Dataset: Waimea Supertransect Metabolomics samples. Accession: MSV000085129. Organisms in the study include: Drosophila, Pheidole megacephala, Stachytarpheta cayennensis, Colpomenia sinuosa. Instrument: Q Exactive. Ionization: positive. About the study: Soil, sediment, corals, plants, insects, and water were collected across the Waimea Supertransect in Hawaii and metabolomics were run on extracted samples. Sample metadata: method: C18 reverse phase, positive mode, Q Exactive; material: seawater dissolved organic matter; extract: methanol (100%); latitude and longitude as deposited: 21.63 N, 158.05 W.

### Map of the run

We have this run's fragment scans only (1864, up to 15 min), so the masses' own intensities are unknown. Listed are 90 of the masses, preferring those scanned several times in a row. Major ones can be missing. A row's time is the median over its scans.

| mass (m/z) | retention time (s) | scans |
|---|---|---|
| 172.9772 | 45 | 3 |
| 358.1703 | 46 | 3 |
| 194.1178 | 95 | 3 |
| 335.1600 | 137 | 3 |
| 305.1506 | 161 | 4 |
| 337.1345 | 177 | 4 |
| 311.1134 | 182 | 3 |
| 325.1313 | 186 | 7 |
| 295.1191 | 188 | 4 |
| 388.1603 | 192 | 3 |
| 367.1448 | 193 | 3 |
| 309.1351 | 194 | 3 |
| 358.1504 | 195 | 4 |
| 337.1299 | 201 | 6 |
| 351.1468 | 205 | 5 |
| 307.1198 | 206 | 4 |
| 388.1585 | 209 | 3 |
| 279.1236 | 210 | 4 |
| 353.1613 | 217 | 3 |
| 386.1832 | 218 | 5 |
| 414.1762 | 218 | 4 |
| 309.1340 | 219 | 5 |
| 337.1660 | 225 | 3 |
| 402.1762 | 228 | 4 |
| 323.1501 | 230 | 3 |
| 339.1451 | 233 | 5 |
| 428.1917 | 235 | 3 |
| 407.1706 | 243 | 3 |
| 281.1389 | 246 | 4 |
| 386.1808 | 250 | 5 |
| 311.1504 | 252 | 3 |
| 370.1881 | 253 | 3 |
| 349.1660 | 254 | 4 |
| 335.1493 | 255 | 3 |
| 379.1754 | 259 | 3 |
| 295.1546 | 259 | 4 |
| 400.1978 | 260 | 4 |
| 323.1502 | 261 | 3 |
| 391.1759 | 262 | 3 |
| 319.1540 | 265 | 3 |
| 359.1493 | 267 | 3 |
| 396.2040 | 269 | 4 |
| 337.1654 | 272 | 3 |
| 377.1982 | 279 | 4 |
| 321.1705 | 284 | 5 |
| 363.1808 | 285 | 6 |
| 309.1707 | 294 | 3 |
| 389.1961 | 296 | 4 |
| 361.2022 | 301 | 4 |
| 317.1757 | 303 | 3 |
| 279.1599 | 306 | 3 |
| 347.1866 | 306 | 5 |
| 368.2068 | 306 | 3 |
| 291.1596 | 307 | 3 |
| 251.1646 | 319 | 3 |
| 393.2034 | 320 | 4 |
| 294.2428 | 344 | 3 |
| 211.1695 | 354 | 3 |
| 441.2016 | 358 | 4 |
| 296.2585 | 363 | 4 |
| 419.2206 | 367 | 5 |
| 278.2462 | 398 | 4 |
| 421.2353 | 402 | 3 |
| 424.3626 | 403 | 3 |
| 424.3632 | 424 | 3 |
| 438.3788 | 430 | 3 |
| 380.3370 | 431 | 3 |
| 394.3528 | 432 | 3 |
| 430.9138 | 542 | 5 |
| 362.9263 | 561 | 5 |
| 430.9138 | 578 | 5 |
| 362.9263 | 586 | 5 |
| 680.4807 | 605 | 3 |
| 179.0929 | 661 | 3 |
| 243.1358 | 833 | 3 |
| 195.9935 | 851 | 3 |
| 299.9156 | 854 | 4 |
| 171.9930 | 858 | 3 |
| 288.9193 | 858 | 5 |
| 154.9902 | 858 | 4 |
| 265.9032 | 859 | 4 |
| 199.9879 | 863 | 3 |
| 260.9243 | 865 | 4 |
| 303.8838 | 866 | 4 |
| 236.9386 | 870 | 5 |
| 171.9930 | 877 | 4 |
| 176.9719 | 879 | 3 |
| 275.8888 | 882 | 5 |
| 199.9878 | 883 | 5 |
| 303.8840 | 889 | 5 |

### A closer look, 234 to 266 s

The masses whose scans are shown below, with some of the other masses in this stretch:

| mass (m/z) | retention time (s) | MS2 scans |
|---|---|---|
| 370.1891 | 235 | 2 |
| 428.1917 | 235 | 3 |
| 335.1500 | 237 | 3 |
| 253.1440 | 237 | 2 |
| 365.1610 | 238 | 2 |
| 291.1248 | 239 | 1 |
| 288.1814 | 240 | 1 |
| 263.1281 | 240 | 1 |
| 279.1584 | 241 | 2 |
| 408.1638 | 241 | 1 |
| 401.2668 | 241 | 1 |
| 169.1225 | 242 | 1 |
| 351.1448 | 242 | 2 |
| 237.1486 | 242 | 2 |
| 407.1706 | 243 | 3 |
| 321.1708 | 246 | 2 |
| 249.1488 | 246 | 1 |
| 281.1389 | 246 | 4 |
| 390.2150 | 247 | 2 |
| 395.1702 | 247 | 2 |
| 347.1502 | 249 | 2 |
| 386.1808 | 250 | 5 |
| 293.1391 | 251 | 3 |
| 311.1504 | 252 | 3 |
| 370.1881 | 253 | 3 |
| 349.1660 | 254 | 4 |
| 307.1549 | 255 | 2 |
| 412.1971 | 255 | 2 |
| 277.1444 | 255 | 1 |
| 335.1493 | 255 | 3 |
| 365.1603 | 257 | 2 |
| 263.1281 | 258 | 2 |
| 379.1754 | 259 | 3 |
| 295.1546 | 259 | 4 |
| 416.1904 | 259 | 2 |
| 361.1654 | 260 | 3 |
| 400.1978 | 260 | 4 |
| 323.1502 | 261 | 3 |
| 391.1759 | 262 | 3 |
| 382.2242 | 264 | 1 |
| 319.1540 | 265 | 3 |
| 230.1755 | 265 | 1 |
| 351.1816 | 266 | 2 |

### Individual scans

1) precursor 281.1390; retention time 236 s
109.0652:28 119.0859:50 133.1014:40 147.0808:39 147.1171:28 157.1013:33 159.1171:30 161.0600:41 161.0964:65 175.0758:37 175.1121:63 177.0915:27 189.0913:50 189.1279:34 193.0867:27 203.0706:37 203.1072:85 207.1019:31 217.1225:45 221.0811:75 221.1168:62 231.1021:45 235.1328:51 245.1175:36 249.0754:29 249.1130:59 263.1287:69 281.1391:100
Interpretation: Composition C15H21O5+; not identified further.
Annotated peaks: 109.0652: C7H9O+; 119.0859: C9H11+; 133.1014: C10H13+; 147.0808: C10H11O+; 147.1171: C11H15+; 157.1013: C12H13+; 159.1171: C12H15+; 161.0600: C10H9O2+; 161.0964: C11H13O+; 175.0758: C11H11O2+; 175.1121: C12H15O+; 177.0915: C11H13O2+; 189.0913: C12H13O2+; 189.1279: C13H17O+; 193.0867: C11H13O3+; 203.0706: C12H11O3+; 203.1072: C13H15O2+; 207.1019: C12H15O3+; 217.1225: C14H17O2+; 221.0811: C12H13O4+; 231.1021: C14H15O3+; 235.1328: C14H19O3+; 245.1175: C15H17O3+; 249.1130: C14H17O4+; 263.1287: C15H19O4+; 281.1391: precursor

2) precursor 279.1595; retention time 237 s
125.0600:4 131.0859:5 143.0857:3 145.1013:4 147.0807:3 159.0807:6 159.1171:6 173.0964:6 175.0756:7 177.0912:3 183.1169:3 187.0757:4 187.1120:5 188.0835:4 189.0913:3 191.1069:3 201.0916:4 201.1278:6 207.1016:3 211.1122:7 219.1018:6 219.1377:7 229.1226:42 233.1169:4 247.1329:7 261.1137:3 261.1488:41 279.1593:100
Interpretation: Level 3: related to the [M+H]+ ion of 14-Hydroxy-Parthenolide, C=C1C(=O)OC2C1CCC(CO)=CCCC1(C)OC21, with +CH2 (+14.0157 Da). That gives C16H22O4 ([M+H]+). The formula is firmer than the structure.
Annotated peaks: 131.0859: C10H11+; 143.0857: C11H11+; 145.1013: C11H13+; 147.0807: C10H11O+; 159.0807: C11H11O+; 159.1171: C12H15+; 173.0964: C12H13O+; 177.0912: C11H13O2+; 183.1169: C14H15+; 187.1120: C13H15O+; 189.0913: C12H13O2+; 191.1069: C12H15O2+; 201.0916: C13H13O2+; 201.1278: C14H17O+; 207.1016: C12H15O3+; 211.1122: C15H15O+; 219.1377: C14H19O2+; 229.1226: C15H17O2+; 247.1329: C15H19O3+; 261.1488: C16H21O3+; 279.1593: precursor

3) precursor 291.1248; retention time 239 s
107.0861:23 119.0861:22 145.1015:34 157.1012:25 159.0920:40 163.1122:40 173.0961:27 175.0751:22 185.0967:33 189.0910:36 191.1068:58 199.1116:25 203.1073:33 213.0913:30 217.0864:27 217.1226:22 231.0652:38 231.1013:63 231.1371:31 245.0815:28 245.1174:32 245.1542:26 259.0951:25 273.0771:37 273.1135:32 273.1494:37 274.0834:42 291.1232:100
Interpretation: Low-mass fragments fit 159.0920 C10H11N2+, 157.1012 C12H13+, 145.1015 C11H13+, 119.0861 C9H11+, 107.0861 C8H11+. Formula: undetermined. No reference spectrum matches.

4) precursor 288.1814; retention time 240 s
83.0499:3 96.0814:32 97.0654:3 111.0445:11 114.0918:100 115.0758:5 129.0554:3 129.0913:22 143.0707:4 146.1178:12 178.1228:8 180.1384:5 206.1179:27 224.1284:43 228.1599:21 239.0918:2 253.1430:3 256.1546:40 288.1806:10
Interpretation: Likely formula C14H25NO5 ([M+H]+, ion C14H26NO5+). Class: Fatty Acyls.
Candidates for C14H25NO5 [M+H]+, with the chance of each: COC(=O)CCCCCNC(=O)CCCCCC(=O)O (in silico), p=0.10; COC(=O)CCCCCNC(=O)CCCCC(=O)OC (in silico), p=0.05; other, p=0.85
Annotated peaks: 96.0814: C6H10N+; 111.0445: C6H7O2+; 114.0918: C6H12NO+; 115.0758: C6H11O2+; 129.0913: C7H13O2+; 146.1178: C7H16NO2+; 178.1228: C11H16NO+; 180.1384: C11H18NO+; 206.1179: C12H16NO2+; 224.1284: C12H18NO3+; 228.1599: C12H22NO3+; 256.1546: C13H22NO4+; 288.1806: precursor

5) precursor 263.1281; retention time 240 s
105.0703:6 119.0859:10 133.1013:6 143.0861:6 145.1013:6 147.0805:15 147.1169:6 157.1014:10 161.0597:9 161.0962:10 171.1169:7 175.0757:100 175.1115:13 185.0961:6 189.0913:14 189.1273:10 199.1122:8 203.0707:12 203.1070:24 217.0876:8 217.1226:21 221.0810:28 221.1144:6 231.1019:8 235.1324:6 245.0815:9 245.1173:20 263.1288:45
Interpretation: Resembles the [M+H]+ spectrum of Terrecyclic Acid (C=C1C(=O)CC2C3CCC(C(=O)O)C12CC3(C)C, m/z 249.1485); the precursor differs by +O -H2. Ion C15H19O4+, neutral C15H18O4. The scaffold is a hypothesis.
Annotated peaks: 105.0703: C8H9+; 119.0859: C9H11+; 133.1013: C10H13+; 143.0861: C11H11+; 145.1013: C11H13+; 147.0805: C10H11O+; 147.1169: C11H15+; 157.1014: C12H13+; 161.0597: C10H9O2+; 161.0962: C11H13O+; 171.1169: C13H15+; 175.0757: C11H11O2+; 175.1115: C12H15O+; 185.0961: C13H13O+; 189.0913: C12H13O2+; 189.1273: C13H17O+; 199.1122: C14H15O+; 203.1070: C13H15O2+; 217.1226: C14H17O2+; 245.1173: C15H17O3+; 263.1288: precursor

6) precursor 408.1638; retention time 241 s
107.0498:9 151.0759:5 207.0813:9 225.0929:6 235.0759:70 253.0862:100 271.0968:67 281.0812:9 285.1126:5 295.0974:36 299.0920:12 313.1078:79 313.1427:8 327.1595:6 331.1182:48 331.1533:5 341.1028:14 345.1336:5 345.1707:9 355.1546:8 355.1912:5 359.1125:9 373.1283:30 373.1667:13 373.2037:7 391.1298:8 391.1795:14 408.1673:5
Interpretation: Likely formula C20H22O8 ([M+NH4]+, ion C20H26NO8+).
Annotated peaks: 107.0498: C7H7O+; 151.0759: C9H11O2+; 207.0813: C15H11O+; 225.0929: C15H13O2+; 271.0968: C16H15O4+; 281.0812: C17H13O4+; 285.1126: C17H17O4+; 295.0974: C18H15O4+; 299.0920: C17H15O5+; 313.1078: C18H17O5+; 331.1182: C18H19O6+; 341.1028: C19H17O6+; 345.1336: C19H21O6+; 359.1125: C19H19O7+; 373.1283: C20H21O7+; 408.1673: precursor

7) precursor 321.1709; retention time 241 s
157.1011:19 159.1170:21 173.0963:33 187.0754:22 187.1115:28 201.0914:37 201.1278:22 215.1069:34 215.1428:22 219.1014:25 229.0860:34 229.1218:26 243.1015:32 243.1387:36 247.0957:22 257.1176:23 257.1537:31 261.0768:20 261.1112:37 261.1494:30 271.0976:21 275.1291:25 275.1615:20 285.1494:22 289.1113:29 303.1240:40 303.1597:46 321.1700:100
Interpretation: Composition C18H25O5+; not identified further.
Annotated peaks: 157.1011: C12H13+; 159.1170: C12H15+; 173.0963: C12H13O+; 187.0754: C12H11O2+; 187.1115: C13H15O+; 201.0914: C13H13O2+; 201.1278: C14H17O+; 215.1069: C14H15O2+; 215.1428: C15H19O+; 219.1014: C13H15O3+; 243.1015: C15H15O3+; 243.1387: C16H19O2+; 257.1176: C16H17O3+; 257.1537: C17H21O2+; 261.1494: C16H21O3+; 275.1291: C16H19O4+; 285.1494: C18H21O3+; 303.1597: C18H23O4+; 321.1700: precursor

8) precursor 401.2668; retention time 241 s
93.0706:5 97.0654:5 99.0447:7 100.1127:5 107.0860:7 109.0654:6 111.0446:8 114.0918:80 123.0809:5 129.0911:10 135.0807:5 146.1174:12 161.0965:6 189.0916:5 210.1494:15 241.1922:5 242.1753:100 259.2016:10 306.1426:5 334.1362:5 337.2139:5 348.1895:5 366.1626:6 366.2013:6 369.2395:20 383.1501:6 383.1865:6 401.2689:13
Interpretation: [M+H]+ of C20H36N2O6; a weak lead is COC(=O)CCCCCNC(=O)CCCCC(=O)NCCCCCC(=O)OC or something close to it. Class: Fatty Acyls.
Annotated peaks: 93.0706: C7H9+; 97.0654: C6H9O+; 99.0447: C5H7O2+; 100.1127: C6H14N+; 107.0860: C8H11+; 109.0654: C7H9O+; 111.0446: C6H7O2+; 114.0918: C6H12NO+; 123.0809: C8H11O+; 129.0911: C7H13O2+; 135.0807: C9H11O+; 146.1174: C7H16NO2+; 161.0965: C11H13O+; 189.0916: C12H13O2+; 210.1494: C12H20NO2+; 241.1922: C13H25N2O2+; 242.1753: C13H24NO3+; 259.2016: C13H27N2O3+; 337.2139: C18H29N2O4+; 369.2395: C19H33N2O5+; 401.2689: precursor

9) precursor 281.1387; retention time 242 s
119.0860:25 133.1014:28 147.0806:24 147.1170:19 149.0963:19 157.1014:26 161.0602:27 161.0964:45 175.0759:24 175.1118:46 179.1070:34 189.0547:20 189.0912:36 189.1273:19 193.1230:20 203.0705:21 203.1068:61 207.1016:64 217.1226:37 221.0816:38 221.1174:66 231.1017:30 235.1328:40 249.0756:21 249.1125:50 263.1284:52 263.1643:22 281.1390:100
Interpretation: Composition C15H21O5+; not identified further.
Annotated peaks: 119.0860: C9H11+; 133.1014: C10H13+; 147.0806: C10H11O+; 147.1170: C11H15+; 149.0963: C10H13O+; 157.1014: C12H13+; 161.0602: C10H9O2+; 161.0964: C11H13O+; 175.0759: C11H11O2+; 175.1118: C12H15O+; 179.1070: C11H15O2+; 189.0912: C12H13O2+; 189.1273: C13H17O+; 193.1230: C12H17O2+; 203.0705: C12H11O3+; 203.1068: C13H15O2+; 207.1016: C12H15O3+; 217.1226: C14H17O2+; 221.0816: C12H13O4+; 221.1174: C13H17O3+; 231.1017: C14H15O3+; 235.1328: C14H19O3+; 249.1125: C14H17O4+; 263.1284: C15H19O4+; 281.1390: precursor

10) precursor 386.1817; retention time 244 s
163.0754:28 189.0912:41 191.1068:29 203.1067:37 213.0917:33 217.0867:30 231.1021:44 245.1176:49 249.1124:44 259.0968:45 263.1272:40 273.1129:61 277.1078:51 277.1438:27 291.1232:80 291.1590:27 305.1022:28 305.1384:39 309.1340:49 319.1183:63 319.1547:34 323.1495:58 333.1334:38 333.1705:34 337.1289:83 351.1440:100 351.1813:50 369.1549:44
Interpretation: Likely formula C18H24O8 ([M+NH4]+, ion C18H28NO8+).
Annotated peaks: 163.0754: C10H11O2+; 189.0912: C12H13O2+; 191.1068: C12H15O2+; 203.1067: C13H15O2+; 245.1176: C15H17O3+; 249.1124: C14H17O4+; 259.0968: C15H15O4+; 273.1129: C16H17O4+; 277.1078: C15H17O5+; 277.1438: C16H21O4+; 291.1232: C16H19O5+; 291.1590: C17H23O4+; 305.1022: C16H17O6+; 305.1384: C17H21O5+; 309.1340: C16H21O6+; 319.1183: C17H19O6+; 323.1495: C17H23O6+; 333.1334: C18H21O6+; 337.1289: C17H21O7+; 351.1440: C18H23O7+; 369.1549: C18H25O8+

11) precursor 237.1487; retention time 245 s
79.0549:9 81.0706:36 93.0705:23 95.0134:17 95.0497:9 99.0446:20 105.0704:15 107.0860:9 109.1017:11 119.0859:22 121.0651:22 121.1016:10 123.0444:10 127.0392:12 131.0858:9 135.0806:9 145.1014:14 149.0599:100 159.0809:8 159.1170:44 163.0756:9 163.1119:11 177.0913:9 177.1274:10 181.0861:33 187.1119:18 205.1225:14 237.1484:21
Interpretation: Composition C14H21O3+; not identified further.
Annotated peaks: 79.0549: C6H7+; 81.0706: C6H9+; 93.0705: C7H9+; 95.0134: C5H3O2+; 95.0497: C6H7O+; 99.0446: C5H7O2+; 105.0704: C8H9+; 107.0860: C8H11+; 109.1017: C8H13+; 119.0859: C9H11+; 121.0651: C8H9O+; 121.1016: C9H13+; 123.0444: C7H7O2+; 127.0392: C6H7O3+; 131.0858: C10H11+; 135.0806: C9H11O+; 145.1014: C11H13+; 149.0599: C9H9O2+; 159.0809: C11H11O+; 159.1170: C12H15+; 163.0756: C10H11O2+; 163.1119: C11H15O+; 177.0913: C11H13O2+; 177.1274: C12H17O+; 181.0861: C10H13O3+; 187.1119: C13H15O+; 205.1225: C13H17O2+; 237.1484: precursor

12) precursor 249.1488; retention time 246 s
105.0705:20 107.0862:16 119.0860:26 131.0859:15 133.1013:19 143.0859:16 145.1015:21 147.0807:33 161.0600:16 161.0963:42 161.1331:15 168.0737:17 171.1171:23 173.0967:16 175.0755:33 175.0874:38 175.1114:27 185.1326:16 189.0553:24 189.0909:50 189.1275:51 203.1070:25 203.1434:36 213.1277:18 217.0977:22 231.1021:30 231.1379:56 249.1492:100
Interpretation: Composition C15H21O3+; not identified further.
Annotated peaks: 105.0705: C8H9+; 107.0862: C8H11+; 119.0860: C9H11+; 131.0859: C10H11+; 133.1013: C10H13+; 143.0859: C11H11+; 145.1015: C11H13+; 147.0807: C10H11O+; 161.0600: C10H9O2+; 161.0963: C11H13O+; 161.1331: C12H17+; 171.1171: C13H15+; 173.0967: C12H13O+; 175.0755: C11H11O2+; 185.1326: C14H17+; 189.0909: C12H13O2+; 189.1275: C13H17O+; 203.1070: C13H15O2+; 203.1434: C14H19O+; 213.1277: C15H17O+; 231.1379: C15H19O2+; 249.1492: precursor

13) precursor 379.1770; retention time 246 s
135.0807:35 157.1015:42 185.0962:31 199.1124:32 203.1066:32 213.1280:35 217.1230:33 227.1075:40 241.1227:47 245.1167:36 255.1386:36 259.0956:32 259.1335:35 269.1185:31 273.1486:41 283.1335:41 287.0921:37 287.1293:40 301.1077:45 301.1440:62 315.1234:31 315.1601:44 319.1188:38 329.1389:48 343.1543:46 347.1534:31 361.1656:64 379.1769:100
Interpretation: Likely formula C20H26O7 ([M+H]+, ion C20H27O7+).
Annotated peaks: 135.0807: C9H11O+; 157.1015: C12H13+; 185.0962: C13H13O+; 199.1124: C14H15O+; 203.1066: C13H15O2+; 213.1280: C15H17O+; 217.1230: C14H17O2+; 227.1075: C15H15O2+; 241.1227: C16H17O2+; 255.1386: C17H19O2+; 259.1335: C16H19O3+; 269.1185: C17H17O3+; 273.1486: C17H21O3+; 283.1335: C18H19O3+; 287.1293: C17H19O4+; 301.1077: C17H17O5+; 301.1440: C18H21O4+; 315.1234: C18H19O5+; 315.1601: C19H23O4+; 319.1188: C17H19O6+; 329.1389: C19H21O5+; 343.1543: C20H23O5+; 361.1656: C20H25O6+; 379.1769: precursor

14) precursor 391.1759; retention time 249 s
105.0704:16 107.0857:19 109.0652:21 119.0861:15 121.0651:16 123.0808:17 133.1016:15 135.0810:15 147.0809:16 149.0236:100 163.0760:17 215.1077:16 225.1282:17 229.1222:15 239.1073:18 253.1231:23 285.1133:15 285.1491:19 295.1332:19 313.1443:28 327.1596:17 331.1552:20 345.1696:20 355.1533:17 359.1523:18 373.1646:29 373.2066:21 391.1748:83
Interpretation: Likely formula C21H26O7 ([M+H]+, ion C21H27O7+).
Candidates for C21H26O7 [M+H]+, with the chance of each: Salvinorin B, COC(=O)C1CC(O)C(=O)C2C1(C)CCC1C(=O)OC(c3ccoc3)CC12C, p=0.39; COC1=CC(O)C2CC3OC(=O)CC4C(C)=C(OC)C(=O)C(C2(C)C1=O)C34C, p=0.11; COC1=CCC2CC3OC(=O)CC4(O)C(C)=C(OC)C(=O)C(C2(C)C1=O)C34C (in silico), p=0.04; COC1C(=O)C=C(C)C2CC3OC(=O)CC4C(C)C(=O)C5(O)OCC34C5C21C, p=0.04; other, p=0.42
Annotated peaks: 105.0704: C8H9+; 107.0857: C8H11+; 109.0652: C7H9O+; 119.0861: C9H11+; 121.0651: C8H9O+; 123.0808: C8H11O+; 133.1016: C10H13+; 135.0810: C9H11O+; 147.0809: C10H11O+; 149.0236: C8H5O3+; 163.0760: C10H11O2+; 215.1077: C14H15O2+; 225.1282: C16H17O+; 229.1222: C15H17O2+; 239.1073: C16H15O2+; 253.1231: C17H17O2+; 285.1133: C17H17O4+; 285.1491: C18H21O3+; 295.1332: C19H19O3+; 313.1443: C19H21O4+; 327.1596: C20H23O4+; 331.1552: C19H23O5+; 345.1696: C20H25O5+; 359.1523: C20H23O6+; 373.1646: C21H25O6+; 391.1748: precursor

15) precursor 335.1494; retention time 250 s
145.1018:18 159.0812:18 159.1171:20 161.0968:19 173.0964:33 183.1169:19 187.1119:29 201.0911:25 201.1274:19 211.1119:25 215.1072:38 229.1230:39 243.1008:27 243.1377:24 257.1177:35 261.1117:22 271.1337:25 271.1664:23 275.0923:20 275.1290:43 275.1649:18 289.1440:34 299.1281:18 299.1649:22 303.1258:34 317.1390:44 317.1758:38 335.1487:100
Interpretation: Composition C18H23O6+; not identified further.
Annotated peaks: 145.1018: C11H13+; 159.0812: C11H11O+; 159.1171: C12H15+; 161.0968: C11H13O+; 173.0964: C12H13O+; 183.1169: C14H15+; 187.1119: C13H15O+; 201.0911: C13H13O2+; 201.1274: C14H17O+; 211.1119: C15H15O+; 215.1072: C14H15O2+; 229.1230: C15H17O2+; 257.1177: C16H17O3+; 271.1337: C17H19O3+; 275.0923: C15H15O5+; 275.1290: C16H19O4+; 289.1440: C17H21O4+; 299.1281: C18H19O4+; 317.1390: C18H21O5+; 335.1487: precursor

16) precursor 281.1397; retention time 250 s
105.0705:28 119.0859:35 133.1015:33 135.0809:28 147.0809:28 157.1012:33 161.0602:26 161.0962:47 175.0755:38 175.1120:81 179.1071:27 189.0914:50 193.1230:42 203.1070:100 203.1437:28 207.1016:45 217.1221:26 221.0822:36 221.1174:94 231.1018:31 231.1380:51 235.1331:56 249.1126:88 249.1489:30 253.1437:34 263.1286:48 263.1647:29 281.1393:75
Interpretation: Composition C15H21O5+; not identified further.
Annotated peaks: 105.0705: C8H9+; 119.0859: C9H11+; 133.1015: C10H13+; 135.0809: C9H11O+; 147.0809: C10H11O+; 157.1012: C12H13+; 161.0602: C10H9O2+; 161.0962: C11H13O+; 175.0755: C11H11O2+; 175.1120: C12H15O+; 179.1071: C11H15O2+; 189.0914: C12H13O2+; 193.1230: C12H17O2+; 203.1070: C13H15O2+; 203.1437: C14H19O+; 207.1016: C12H15O3+; 217.1221: C14H17O2+; 221.0822: C12H13O4+; 221.1174: C13H17O3+; 231.1018: C14H15O3+; 235.1331: C14H19O3+; 249.1126: C14H17O4+; 253.1437: C14H21O4+; 263.1286: C15H19O4+; 281.1393: precursor

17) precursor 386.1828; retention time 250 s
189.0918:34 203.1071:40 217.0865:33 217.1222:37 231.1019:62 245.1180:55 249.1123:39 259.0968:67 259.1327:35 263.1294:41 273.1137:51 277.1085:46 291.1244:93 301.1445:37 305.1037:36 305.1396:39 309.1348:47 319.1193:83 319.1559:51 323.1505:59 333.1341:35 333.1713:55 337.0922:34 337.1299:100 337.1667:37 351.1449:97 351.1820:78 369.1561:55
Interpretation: Likely formula C18H24O8 ([M+NH4]+, ion C18H28NO8+).
Annotated peaks: 189.0918: C12H13O2+; 203.1071: C13H15O2+; 217.1222: C14H17O2+; 245.1180: C15H17O3+; 249.1123: C14H17O4+; 259.0968: C15H15O4+; 259.1327: C16H19O3+; 263.1294: C15H19O4+; 273.1137: C16H17O4+; 277.1085: C15H17O5+; 291.1244: C16H19O5+; 305.1037: C16H17O6+; 305.1396: C17H21O5+; 309.1348: C16H21O6+; 319.1193: C17H19O6+; 323.1505: C17H23O6+; 333.1341: C18H21O6+; 337.1299: C17H21O7+; 351.1449: C18H23O7+; 369.1561: C18H25O8+

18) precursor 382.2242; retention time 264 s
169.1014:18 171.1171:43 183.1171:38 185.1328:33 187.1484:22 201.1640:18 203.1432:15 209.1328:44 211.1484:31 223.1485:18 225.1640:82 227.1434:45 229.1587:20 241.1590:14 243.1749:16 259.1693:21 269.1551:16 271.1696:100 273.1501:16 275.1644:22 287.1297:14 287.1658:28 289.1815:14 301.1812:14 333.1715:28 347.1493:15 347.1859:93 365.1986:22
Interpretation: Likely formula C20H28O6 ([M+NH4]+, ion C20H32NO6+). This scan alone may not settle the call.
Annotated peaks: 169.1014: C13H13+; 171.1171: C13H15+; 183.1171: C14H15+; 185.1328: C14H17+; 187.1484: C14H19+; 201.1640: C15H21+; 203.1432: C14H19O+; 209.1328: C16H17+; 223.1485: C17H19+; 225.1640: C17H21+; 229.1587: C16H21O+; 241.1590: C17H21O+; 243.1749: C17H23O+; 259.1693: C17H23O2+; 269.1551: C18H21O2+; 271.1696: C18H23O2+; 273.1501: C17H21O3+; 275.1644: C17H23O3+; 287.1297: C17H19O4+; 287.1658: C18H23O3+; 289.1815: C18H25O3+; 301.1812: C19H25O3+; 333.1715: C19H25O5+; 347.1859: C20H27O5+; 365.1986: C20H29O6+

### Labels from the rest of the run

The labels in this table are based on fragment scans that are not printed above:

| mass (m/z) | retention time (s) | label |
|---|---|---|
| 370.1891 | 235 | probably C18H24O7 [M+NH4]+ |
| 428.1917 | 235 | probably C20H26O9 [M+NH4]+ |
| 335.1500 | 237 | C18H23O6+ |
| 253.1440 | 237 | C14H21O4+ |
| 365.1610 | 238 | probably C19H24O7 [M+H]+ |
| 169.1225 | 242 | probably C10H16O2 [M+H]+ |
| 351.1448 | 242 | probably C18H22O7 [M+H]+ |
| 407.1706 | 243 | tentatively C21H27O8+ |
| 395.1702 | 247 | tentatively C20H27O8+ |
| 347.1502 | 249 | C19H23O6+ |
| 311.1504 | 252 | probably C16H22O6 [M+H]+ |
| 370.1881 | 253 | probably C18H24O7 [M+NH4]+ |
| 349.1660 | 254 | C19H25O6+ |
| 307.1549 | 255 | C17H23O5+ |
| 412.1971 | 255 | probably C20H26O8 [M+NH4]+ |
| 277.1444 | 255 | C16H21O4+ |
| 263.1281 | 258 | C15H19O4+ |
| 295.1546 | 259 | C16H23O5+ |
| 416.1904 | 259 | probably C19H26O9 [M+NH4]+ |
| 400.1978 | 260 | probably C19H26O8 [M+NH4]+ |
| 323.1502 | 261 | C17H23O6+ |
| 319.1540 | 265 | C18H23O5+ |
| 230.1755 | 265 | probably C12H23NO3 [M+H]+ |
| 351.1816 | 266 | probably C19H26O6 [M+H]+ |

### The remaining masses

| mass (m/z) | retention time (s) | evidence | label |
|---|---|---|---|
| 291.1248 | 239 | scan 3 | unknown |
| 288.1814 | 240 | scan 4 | probably C14H25NO5 [M+H]+ |
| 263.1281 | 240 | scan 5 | probably C15H18O4 [M+H]+ |
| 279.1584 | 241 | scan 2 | probably C16H22O4 [M+H]+ |
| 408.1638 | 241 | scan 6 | probably C20H22O8 [M+NH4]+ |
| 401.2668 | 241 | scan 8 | tentatively COC(=O)CCCCCNC(=O)CCCCC(=O)NCCCCCC(=O)OC or an isomer, C20H36N2O6 [M+H]+, usually a lab contaminant |
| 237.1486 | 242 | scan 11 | C14H21O3+ |
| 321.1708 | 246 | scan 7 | C18H25O5+ |
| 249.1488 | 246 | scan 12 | C15H21O3+ |
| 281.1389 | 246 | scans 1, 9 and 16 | C15H21O5+ |
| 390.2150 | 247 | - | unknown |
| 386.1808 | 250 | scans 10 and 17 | probably C18H24O8 [M+NH4]+ |
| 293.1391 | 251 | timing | probably [M+H-H2O]+ of the molecule that gives 311.1504 (C16H22O6) |
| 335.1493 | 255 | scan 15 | C18H23O6+ |
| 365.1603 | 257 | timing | probably [M+H-H2O]+ of the molecule that gives 400.1978 (C19H26O8) |
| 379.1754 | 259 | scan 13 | probably C20H26O7 [M+H]+ |
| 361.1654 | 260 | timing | probably [M+H-H2O]+ of the molecule that gives 379.1754 (C20H26O7) |
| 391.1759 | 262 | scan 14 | probably C21H26O7 [M+H]+ |
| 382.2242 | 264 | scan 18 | probably C20H28O6 [M+NH4]+ |

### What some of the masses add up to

- At 252 s, 2 masses probably come from one molecule, C16H22O6: 311.1504 [M+H]+ and 293.1391 [M+H-H2O]+.
- At 259 s, 2 masses probably come from one molecule, C20H26O7: 379.1754 [M+H]+ and 361.1654 [M+H-H2O]+.
- At 260 s, 2 masses probably come from one molecule, C19H26O8: 400.1978 [M+NH4]+ and 365.1603 [M+H-H2O]+.